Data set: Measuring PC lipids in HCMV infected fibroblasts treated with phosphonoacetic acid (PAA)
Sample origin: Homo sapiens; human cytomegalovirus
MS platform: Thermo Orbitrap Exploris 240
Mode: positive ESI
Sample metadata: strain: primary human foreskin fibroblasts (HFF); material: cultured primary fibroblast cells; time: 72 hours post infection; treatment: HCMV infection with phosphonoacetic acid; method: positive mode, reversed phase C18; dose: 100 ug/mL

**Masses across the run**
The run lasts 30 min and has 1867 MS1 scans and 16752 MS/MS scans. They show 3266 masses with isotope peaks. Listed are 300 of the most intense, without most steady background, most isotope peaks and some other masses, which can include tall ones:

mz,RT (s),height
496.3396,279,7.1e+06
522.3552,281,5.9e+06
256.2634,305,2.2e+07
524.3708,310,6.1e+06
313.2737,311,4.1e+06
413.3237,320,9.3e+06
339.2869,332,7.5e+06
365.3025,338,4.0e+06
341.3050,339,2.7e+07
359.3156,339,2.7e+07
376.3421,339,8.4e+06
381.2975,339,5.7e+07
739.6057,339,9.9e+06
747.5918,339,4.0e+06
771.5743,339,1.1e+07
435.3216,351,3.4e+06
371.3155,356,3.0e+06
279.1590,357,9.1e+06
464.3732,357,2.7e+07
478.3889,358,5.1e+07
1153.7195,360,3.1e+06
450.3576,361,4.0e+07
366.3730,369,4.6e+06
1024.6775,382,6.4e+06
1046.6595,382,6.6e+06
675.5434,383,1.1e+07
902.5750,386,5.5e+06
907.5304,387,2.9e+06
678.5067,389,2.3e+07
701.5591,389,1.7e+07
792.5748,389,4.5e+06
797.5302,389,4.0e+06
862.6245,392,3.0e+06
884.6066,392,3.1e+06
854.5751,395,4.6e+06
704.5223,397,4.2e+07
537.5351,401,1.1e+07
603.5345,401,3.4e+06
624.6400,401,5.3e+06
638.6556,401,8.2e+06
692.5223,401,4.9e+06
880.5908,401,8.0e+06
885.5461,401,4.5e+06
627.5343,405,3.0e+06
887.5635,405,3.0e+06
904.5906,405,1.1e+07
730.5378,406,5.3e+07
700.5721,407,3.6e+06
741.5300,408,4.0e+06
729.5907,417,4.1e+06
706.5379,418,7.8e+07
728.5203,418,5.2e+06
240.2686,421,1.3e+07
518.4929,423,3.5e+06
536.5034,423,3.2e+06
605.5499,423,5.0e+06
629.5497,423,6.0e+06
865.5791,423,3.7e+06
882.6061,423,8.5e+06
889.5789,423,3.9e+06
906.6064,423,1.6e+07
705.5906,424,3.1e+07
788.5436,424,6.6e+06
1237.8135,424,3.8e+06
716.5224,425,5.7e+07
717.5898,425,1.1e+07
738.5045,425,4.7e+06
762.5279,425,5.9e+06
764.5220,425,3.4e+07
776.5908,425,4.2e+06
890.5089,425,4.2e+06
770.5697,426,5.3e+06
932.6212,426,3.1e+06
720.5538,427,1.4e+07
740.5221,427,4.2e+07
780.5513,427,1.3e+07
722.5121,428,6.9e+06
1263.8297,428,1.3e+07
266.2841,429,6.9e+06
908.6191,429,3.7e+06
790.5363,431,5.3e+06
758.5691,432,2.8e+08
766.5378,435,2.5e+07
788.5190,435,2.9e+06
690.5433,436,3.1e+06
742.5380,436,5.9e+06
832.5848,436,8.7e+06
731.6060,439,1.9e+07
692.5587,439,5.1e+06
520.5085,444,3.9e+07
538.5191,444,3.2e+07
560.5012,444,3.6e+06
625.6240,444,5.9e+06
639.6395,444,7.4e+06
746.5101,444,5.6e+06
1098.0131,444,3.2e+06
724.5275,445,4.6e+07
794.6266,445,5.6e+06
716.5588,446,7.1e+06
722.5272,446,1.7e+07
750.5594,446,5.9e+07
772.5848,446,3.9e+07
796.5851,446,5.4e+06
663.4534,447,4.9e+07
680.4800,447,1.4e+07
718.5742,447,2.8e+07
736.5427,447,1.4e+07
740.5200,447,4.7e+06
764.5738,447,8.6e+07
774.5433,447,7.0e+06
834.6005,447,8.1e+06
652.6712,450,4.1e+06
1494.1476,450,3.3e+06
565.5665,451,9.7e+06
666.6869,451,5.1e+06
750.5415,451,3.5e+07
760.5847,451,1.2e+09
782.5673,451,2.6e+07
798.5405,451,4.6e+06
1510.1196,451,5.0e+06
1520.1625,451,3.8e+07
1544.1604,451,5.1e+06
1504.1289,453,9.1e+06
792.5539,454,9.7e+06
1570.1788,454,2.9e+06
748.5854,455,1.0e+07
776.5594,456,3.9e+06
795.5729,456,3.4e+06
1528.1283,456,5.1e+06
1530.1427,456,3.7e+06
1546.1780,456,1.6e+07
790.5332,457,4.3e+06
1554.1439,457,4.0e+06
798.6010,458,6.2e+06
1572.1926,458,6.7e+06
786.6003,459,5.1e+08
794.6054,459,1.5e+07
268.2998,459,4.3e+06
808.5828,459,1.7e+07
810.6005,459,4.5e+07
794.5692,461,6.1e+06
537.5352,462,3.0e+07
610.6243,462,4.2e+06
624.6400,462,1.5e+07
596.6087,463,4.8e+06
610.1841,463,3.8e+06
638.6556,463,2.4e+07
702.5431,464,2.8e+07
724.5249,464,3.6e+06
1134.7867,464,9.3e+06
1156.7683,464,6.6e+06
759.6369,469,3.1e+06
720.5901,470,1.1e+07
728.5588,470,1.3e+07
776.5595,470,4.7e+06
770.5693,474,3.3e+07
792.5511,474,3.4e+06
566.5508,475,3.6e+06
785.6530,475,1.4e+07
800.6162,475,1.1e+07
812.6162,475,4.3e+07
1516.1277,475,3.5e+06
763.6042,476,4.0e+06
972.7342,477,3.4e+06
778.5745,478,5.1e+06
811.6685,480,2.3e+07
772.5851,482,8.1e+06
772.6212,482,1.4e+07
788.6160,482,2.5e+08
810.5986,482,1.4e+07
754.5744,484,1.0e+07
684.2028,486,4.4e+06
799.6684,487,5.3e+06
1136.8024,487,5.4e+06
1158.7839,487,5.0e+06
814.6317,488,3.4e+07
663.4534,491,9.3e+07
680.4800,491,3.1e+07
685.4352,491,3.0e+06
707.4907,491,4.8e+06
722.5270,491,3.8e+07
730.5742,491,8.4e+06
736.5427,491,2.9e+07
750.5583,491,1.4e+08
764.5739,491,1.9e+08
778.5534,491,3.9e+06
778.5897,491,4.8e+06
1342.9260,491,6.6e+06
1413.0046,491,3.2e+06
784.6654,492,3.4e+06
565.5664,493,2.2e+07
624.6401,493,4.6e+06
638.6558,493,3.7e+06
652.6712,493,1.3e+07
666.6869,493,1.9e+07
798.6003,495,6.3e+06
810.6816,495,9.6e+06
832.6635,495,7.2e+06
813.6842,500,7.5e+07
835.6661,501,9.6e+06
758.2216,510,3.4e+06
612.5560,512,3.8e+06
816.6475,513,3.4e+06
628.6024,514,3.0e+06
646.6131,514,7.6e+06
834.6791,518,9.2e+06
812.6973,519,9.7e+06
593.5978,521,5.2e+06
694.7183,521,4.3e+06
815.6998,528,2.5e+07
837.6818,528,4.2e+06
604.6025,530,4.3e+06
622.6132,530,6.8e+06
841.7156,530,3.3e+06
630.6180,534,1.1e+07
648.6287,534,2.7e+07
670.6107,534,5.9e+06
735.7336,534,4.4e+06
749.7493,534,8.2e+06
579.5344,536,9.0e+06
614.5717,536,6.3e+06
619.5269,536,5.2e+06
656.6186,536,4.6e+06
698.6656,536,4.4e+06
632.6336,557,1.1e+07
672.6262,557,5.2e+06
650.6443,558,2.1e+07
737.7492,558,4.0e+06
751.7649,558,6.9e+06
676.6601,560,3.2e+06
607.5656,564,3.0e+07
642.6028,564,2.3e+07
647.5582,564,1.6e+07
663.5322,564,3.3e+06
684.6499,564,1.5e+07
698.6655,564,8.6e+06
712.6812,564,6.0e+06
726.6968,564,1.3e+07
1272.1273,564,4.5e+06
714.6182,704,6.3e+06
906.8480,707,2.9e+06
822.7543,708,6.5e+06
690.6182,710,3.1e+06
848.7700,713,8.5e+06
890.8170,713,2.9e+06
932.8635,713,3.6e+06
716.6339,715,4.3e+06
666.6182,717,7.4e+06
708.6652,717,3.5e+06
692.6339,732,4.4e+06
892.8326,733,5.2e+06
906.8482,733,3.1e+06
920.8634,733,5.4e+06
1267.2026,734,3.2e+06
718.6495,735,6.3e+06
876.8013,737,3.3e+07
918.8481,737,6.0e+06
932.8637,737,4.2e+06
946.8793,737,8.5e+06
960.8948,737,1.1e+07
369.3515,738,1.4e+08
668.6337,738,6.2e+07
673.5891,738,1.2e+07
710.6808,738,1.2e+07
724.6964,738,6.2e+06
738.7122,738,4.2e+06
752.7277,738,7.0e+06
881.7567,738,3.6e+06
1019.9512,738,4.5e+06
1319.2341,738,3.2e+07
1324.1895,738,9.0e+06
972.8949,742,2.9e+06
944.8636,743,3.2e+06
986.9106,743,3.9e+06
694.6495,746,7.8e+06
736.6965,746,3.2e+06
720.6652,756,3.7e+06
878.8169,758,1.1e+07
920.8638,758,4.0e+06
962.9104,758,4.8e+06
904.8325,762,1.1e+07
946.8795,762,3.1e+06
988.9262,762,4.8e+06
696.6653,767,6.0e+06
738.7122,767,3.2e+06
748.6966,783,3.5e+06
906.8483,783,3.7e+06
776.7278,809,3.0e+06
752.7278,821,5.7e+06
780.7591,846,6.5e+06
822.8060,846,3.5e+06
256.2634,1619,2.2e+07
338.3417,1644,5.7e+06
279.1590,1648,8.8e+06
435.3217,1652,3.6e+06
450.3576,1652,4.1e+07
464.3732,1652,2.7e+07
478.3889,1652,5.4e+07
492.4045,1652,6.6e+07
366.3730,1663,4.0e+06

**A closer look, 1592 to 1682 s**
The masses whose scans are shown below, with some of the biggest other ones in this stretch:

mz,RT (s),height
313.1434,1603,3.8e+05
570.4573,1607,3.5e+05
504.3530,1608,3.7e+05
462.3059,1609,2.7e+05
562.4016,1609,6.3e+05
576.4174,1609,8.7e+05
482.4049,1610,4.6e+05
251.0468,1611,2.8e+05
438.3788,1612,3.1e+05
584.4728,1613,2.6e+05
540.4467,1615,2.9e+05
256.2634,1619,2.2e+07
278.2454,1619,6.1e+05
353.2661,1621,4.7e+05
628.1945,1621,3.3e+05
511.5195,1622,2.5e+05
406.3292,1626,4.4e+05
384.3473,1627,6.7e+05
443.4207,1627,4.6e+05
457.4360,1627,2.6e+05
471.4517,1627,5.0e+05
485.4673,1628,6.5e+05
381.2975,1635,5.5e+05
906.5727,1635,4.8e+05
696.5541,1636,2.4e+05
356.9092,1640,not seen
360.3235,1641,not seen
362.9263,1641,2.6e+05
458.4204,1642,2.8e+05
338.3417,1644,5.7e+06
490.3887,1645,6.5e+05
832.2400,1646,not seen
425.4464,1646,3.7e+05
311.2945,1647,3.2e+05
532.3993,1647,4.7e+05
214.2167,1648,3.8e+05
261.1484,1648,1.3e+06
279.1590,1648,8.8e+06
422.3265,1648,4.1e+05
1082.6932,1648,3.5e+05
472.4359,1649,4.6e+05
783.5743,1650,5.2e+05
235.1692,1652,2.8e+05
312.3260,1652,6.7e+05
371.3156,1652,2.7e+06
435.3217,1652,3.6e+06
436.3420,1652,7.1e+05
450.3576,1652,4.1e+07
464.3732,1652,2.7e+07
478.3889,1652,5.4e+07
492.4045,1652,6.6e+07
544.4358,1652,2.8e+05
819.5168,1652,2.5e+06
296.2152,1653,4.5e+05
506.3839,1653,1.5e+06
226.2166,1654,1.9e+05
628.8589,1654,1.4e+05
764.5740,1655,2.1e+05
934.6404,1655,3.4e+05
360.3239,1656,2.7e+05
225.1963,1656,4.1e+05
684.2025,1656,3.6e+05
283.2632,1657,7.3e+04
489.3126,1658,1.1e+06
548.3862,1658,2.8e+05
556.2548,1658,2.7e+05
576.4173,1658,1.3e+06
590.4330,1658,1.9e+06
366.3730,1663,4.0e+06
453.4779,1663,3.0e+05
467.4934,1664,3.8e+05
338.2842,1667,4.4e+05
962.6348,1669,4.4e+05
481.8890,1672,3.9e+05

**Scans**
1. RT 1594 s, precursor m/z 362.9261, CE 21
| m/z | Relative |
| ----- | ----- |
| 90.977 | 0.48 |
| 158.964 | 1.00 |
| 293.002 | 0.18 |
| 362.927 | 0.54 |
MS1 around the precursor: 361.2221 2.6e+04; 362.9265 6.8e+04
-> Likely salt cluster ion. A better scan would help confirm this. Estimated probability 0.94.

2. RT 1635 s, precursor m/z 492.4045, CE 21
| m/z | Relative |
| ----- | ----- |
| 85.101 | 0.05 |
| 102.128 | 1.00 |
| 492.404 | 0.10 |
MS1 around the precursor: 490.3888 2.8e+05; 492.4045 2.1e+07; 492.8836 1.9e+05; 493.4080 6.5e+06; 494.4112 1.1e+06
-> Ion formula probably C30H54NO4+. Estimated probability 0.81.
Assigned peaks:
  85.101 C6H13+
  492.404 C30H54NO4+ (precursor)

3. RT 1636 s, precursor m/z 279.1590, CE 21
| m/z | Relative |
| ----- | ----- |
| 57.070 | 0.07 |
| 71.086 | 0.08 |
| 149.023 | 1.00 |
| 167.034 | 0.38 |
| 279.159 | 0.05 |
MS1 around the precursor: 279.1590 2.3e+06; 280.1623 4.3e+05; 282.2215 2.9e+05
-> Tentatively MEHP, CCCCC(CC)COC(=O)c1ccccc1C(=O)O (C16H22O4, [M+H]+). Estimated probability 0.67. Class: Benzene and substituted derivatives.
Structure candidates for C16H22O4 [M+H]+, most likely first:
  MEHP, CCCCC(CC)COC(=O)c1ccccc1C(=O)O (0.67)
  Octyl hydrogen phthalate, CCCCCCCCOC(=O)c1ccccc1C(=O)O (0.04)
  none of these (0.29)
Assigned peaks:
  57.070 C4H9+
  71.086 C5H11+
  149.023 C8H5O3+ loss of C8H18O
  167.034 C8H7O4+ loss of C8H16
  279.159 C16H23O4+ (precursor)

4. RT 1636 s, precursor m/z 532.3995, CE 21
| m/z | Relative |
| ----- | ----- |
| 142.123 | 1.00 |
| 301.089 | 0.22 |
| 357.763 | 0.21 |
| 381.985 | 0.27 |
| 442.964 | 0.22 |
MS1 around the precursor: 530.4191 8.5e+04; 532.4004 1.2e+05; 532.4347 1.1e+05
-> Ion formula probably C32H54NO5+. Estimated probability 0.53.
Assigned peaks:
  142.123 C8H16NO+

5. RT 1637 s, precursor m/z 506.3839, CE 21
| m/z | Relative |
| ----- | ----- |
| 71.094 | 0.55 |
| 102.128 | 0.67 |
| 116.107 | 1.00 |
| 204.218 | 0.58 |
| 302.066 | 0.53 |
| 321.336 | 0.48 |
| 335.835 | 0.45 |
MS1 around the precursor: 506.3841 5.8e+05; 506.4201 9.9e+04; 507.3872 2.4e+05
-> Ion formula probably C30H52NO5+.

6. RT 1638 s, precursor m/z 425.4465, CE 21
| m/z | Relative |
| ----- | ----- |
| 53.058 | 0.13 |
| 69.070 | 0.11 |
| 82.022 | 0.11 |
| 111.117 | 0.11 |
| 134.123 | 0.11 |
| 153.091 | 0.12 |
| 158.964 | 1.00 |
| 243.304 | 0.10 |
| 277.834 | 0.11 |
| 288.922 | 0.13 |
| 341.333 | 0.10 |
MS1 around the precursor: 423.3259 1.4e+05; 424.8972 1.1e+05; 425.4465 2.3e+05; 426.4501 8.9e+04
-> Not annotated.

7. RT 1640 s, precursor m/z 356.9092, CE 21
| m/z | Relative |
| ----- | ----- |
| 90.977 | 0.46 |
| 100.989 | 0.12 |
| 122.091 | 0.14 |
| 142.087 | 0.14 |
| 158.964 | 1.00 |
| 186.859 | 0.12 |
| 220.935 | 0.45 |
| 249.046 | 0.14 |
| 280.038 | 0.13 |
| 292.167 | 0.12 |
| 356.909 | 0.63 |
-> Likely inorganic or metal-containing ion. A better scan would help confirm this. Estimated probability 0.78.

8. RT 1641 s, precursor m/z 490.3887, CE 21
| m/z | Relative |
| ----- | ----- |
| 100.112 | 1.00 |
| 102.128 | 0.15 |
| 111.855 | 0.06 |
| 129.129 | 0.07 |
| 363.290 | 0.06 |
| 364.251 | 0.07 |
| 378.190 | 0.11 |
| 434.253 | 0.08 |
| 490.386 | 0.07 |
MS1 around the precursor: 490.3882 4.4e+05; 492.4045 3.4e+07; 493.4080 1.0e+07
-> Ion formula probably C30H52NO4+. Estimated probability 0.86. Class: Steroids and steroid derivatives.
Structure candidates for C30H51NO4 [M+H]+, most likely first:
  CCCCCCNC(=O)CCC(C)C1CCC2C3C(O)CC4CC(O)CCC4(C)C3CC(=O)C12C (in silico) (0.13)
  CC(CCC(=O)NC1CCCCC1)C1CCC2C3C(O)CC4CC(O)CCC4(C)C3CC(O)C12C (0.10)
  none of these (0.77)
Assigned peaks:
  100.112 C6H14N+
  102.128 C6H16N+
  363.290 C23H39O3+ loss of C7H13NO
  490.386 C30H52NO4+ (precursor)

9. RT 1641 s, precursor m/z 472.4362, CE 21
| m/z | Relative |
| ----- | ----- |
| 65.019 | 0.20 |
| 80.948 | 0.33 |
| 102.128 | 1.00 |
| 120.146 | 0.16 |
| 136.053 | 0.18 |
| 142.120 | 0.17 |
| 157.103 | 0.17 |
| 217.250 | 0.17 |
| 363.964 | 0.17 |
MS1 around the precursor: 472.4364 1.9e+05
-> Ion formula probably C28H58NO4+. A better scan would help confirm this. Some main peaks are unassigned, so the spectrum may be mixed.

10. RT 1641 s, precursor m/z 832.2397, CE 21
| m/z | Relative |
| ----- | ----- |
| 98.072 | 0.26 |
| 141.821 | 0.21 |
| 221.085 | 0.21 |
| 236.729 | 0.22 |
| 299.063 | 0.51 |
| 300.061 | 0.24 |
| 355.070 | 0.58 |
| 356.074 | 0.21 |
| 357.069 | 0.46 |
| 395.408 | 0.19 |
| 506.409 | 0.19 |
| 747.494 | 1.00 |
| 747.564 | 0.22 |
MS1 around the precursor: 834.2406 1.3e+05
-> Likely siloxane background ion. A better scan would help confirm this. Estimated probability 0.93.

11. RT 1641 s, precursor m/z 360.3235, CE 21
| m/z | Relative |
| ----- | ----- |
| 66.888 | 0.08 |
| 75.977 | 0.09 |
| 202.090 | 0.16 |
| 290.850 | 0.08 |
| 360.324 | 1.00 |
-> Composition C22H43NNaO+; not identified further. Another ion of the same compound would help confirm this.

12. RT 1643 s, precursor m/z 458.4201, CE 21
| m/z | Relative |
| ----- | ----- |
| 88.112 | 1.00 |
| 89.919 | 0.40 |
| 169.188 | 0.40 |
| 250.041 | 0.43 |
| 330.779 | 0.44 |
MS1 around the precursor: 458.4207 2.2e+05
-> Ion formula probably C27H56NO4+. A better scan would help confirm this.

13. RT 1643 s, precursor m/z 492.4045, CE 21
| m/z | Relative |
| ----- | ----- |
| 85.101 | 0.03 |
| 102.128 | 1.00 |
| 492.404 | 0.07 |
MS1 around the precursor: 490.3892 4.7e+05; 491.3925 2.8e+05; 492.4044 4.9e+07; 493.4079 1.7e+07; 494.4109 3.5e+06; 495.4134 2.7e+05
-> Ion formula probably C30H54NO4+. A better scan would help confirm this. Estimated probability 0.80.

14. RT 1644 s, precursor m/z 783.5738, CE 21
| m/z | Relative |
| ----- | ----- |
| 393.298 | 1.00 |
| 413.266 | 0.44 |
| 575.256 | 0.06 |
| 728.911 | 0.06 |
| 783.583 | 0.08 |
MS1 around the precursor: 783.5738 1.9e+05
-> C46H80NaO8+; most likely C46H80O8 as [M+Na]+. No structure assigned. A better scan would help confirm this. Estimated probability 0.78.
Assigned peaks:
  393.298 C22H42NaO4+
  413.266 C24H38NaO4+
  783.583 C46H80NaO8+ (precursor)

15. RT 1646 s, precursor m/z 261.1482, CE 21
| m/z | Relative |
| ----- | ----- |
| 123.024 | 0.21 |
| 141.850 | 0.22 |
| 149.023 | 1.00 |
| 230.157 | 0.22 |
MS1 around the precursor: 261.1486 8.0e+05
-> Ion formula probably C16H21O3+. Estimated probability 0.54.
Assigned peaks:
  149.023 C8H5O3+ loss of C8H16

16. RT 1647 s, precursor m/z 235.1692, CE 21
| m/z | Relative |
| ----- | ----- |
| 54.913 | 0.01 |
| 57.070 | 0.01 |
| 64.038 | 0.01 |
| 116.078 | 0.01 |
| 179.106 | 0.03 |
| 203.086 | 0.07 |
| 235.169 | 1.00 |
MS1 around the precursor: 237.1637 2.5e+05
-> Ion formula probably C15H23O2+.

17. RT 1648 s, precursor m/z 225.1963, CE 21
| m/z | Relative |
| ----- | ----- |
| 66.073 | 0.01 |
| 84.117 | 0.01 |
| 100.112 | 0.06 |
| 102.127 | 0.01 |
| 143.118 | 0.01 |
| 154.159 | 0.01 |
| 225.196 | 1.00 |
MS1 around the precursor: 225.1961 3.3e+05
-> Likely Dicyclohexylurea, O=C(NC1CCCCC1)NC1CCCCC1 or a close isomer (C13H24N2O, [M+H]+). Estimated probability 0.80.
Structure candidates for C13H24N2O [M+H]+, most likely first:
  Dicyclohexylurea, O=C(NC1CCCCC1)NC1CCCCC1 (0.16)
  none of these (0.84)
Assigned peaks:
  100.112 C6H14N+ loss of C7H11NO
  102.127 C6H16N+ loss of C7H9NO
  143.118 C7H15N2O+ loss of C6H10
  154.159 C10H20N+ loss of C3H5NO
  225.196 C13H25N2O+ (precursor)

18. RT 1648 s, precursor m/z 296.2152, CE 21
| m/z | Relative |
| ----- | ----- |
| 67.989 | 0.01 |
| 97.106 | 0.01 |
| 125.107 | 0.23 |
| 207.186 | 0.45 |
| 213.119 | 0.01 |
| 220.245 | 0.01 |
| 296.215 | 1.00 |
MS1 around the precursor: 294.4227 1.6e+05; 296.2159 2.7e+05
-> Tentative formulas, best first: C16H30N3S+ 0.62. Under C16H30N3S+: fragment formulas: 207.186 C13H23N2+, 125.107 C7H13N2+.

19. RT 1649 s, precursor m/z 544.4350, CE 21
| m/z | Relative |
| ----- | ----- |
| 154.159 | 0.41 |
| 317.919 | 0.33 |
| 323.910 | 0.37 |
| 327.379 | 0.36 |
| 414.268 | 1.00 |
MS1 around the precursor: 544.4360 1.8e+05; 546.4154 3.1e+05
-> Ion formula probably C34H58NO4+. A better scan would help confirm this.

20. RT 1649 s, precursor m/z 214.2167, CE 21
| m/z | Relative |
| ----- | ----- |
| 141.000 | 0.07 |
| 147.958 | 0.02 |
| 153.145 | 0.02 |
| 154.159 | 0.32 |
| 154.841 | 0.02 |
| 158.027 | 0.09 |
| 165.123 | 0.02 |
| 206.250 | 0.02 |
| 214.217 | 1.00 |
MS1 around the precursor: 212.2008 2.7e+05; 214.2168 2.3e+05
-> Ion formula probably C13H28NO+. The call may need more than this one scan. Estimated probability 0.84.
Assigned peaks:
  154.159 C10H20N+ loss of C3H8O
  214.217 C13H28NO+ (precursor)

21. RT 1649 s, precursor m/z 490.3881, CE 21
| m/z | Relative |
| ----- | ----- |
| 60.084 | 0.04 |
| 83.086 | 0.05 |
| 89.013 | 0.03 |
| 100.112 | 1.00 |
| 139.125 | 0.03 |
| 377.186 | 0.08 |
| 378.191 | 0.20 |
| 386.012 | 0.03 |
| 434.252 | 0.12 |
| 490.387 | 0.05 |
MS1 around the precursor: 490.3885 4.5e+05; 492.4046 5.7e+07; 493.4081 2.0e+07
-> Ion formula probably C30H52NO4+. A better scan would help confirm this. Estimated probability 0.81.
Assigned peaks:
  83.086 C6H11+
  100.112 C6H14N+
  490.387 C30H52NO4+ (precursor)

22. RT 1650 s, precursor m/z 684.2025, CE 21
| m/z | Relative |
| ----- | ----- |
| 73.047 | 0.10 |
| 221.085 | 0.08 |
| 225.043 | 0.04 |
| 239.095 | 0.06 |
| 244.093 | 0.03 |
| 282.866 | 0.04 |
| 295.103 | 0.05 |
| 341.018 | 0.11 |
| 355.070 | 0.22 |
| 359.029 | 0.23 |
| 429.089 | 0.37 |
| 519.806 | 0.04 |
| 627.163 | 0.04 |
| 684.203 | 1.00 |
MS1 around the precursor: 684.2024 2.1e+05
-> Likely siloxane background ion. Estimated probability 0.95.

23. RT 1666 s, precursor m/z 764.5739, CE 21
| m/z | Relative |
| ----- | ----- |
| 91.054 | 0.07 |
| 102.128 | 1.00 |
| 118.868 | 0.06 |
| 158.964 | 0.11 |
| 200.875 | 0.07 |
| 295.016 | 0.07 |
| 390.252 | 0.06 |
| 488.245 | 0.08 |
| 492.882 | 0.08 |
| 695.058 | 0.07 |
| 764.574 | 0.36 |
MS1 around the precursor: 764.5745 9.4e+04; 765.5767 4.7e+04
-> No confident match or formula.

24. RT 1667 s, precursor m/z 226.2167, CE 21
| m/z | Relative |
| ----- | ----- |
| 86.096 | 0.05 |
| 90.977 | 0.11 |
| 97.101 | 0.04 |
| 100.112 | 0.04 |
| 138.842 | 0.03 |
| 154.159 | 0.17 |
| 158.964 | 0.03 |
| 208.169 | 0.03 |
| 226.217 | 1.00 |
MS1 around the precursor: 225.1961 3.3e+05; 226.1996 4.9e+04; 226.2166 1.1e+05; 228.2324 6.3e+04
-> Ion formula probably C14H28NO+. Estimated probability 0.51.
Assigned peaks:
  86.096 C5H12N+ loss of C9H16O
  97.101 C7H13+ loss of C7H15NO
  100.112 C6H14N+ loss of C8H14O
  154.159 C10H20N+ loss of C4H8O
  226.217 C14H28NO+ (precursor)

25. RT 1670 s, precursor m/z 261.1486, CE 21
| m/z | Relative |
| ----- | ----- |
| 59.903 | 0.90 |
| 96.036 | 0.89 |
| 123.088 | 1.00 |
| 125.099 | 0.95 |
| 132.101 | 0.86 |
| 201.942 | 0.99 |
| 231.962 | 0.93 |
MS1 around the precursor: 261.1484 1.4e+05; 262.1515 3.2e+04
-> Ion formula probably C16H21O3+. A better scan would help confirm this.

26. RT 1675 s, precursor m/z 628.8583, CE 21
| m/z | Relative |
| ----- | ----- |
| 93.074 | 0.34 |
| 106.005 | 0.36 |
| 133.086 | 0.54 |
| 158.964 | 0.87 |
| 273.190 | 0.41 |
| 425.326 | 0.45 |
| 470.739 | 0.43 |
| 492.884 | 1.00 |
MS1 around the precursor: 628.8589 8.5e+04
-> Likely inorganic or metal-containing ion. A better scan would help confirm this. Estimated probability 0.78.

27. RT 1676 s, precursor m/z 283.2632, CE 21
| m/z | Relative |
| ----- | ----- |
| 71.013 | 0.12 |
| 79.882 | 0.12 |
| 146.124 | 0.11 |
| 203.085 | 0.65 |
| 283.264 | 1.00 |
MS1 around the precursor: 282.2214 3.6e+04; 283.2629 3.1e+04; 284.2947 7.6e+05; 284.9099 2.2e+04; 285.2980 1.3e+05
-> Ion formula probably C18H35O2+.

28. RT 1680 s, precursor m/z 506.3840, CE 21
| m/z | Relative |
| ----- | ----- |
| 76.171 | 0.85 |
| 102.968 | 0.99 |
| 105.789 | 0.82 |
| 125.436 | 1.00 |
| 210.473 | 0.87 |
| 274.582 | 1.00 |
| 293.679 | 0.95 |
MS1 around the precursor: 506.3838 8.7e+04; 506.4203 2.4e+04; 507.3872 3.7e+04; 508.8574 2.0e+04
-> Ion formula probably C30H52NO5+. A better scan would help confirm this. Some main peaks are unassigned, so the spectrum may be mixed.

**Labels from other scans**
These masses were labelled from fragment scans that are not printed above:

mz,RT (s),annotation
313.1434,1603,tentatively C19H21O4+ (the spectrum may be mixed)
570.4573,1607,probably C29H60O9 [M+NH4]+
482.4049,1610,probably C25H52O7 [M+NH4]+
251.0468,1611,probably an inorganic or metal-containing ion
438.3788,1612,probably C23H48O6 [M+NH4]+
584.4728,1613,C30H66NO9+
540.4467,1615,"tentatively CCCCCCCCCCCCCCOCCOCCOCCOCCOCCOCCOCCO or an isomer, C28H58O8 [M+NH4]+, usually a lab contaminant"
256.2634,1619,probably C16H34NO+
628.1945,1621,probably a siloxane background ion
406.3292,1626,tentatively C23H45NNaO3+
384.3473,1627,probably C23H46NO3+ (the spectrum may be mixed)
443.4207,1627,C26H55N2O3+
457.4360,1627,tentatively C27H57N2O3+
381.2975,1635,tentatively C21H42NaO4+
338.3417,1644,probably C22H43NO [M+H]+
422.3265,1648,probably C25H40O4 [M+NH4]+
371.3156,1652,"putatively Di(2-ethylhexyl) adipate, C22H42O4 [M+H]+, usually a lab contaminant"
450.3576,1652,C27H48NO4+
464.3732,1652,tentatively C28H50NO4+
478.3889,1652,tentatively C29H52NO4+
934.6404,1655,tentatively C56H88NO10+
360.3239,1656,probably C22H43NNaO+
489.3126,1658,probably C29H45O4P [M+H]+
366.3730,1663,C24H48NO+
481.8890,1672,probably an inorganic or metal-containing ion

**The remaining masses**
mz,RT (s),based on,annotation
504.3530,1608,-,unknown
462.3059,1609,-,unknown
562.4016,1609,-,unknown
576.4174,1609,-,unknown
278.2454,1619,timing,probably [M+Na]+ of the molecule that gives 256.2634 (C16H33NO)
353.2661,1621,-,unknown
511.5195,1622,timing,probably [2M+H]+ of the molecule that gives 256.2634 (C16H33NO)
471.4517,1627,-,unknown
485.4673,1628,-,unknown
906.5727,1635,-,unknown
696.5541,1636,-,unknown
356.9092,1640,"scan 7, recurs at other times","probably an inorganic or metal-containing ion (not in the survey scan, so doubtful) (perhaps background, or a peak's tail)"
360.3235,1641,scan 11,"probably C22H43NNaO+ (not in the survey scan, so doubtful)"
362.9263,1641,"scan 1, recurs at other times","probably a salt cluster ion (perhaps background, or a peak's tail)"
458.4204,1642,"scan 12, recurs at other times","tentatively C27H56NO4+ (perhaps background, or a peak's tail)"
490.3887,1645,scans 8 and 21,tentatively C30H52NO4+
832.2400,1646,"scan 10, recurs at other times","probably a siloxane background ion (not in the survey scan, so doubtful) (perhaps background, or a peak's tail)"
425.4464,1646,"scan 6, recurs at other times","unknown (perhaps background, or a peak's tail)"
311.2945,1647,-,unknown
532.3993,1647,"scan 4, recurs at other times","tentatively C32H54NO5+ (perhaps background, or a peak's tail)"
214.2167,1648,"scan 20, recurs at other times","tentatively C13H28NO+ (perhaps background, or a peak's tail)"
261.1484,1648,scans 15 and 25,tentatively C16H21O3+
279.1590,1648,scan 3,"tentatively MEHP, C16H22O4 [M+H]+, usually a lab contaminant"
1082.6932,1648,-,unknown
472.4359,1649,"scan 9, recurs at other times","tentatively C28H58NO4+ (the spectrum may be mixed) (perhaps background, or a peak's tail)"
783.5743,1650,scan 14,probably C46H80O8 [M+Na]+
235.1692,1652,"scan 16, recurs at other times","tentatively C15H23O2+ (perhaps background, or a peak's tail)"
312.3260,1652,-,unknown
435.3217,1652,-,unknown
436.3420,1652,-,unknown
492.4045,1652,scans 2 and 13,tentatively C30H54NO4+
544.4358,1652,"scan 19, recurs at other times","tentatively C34H58NO4+ (perhaps background, or a peak's tail)"
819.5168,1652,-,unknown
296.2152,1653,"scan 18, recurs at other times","unknown (perhaps background, or a peak's tail)"
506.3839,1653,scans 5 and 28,tentatively C30H52NO5+
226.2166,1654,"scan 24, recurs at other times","tentatively C14H28NO+ (perhaps background, or a peak's tail)"
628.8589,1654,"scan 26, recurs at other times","probably an inorganic or metal-containing ion (perhaps background, or a peak's tail)"
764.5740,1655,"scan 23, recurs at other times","unknown (perhaps background, or a peak's tail)"
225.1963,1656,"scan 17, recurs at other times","likely Dicyclohexylurea or an isomer, C13H24N2O [M+H]+, usually a lab contaminant (perhaps background, or a peak's tail)"
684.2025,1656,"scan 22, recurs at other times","probably a siloxane background ion (perhaps background, or a peak's tail)"
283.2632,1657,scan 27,tentatively C18H35O2+
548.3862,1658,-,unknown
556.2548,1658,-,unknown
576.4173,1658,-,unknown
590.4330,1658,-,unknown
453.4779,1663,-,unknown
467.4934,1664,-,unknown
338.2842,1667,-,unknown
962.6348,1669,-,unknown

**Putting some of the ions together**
- At 1619 s, 3 masses probably come from one molecule, C16H33NO: 256.2634 [M+H]+, 278.2454 [M+Na]+ and 511.5195 [2M+H]+.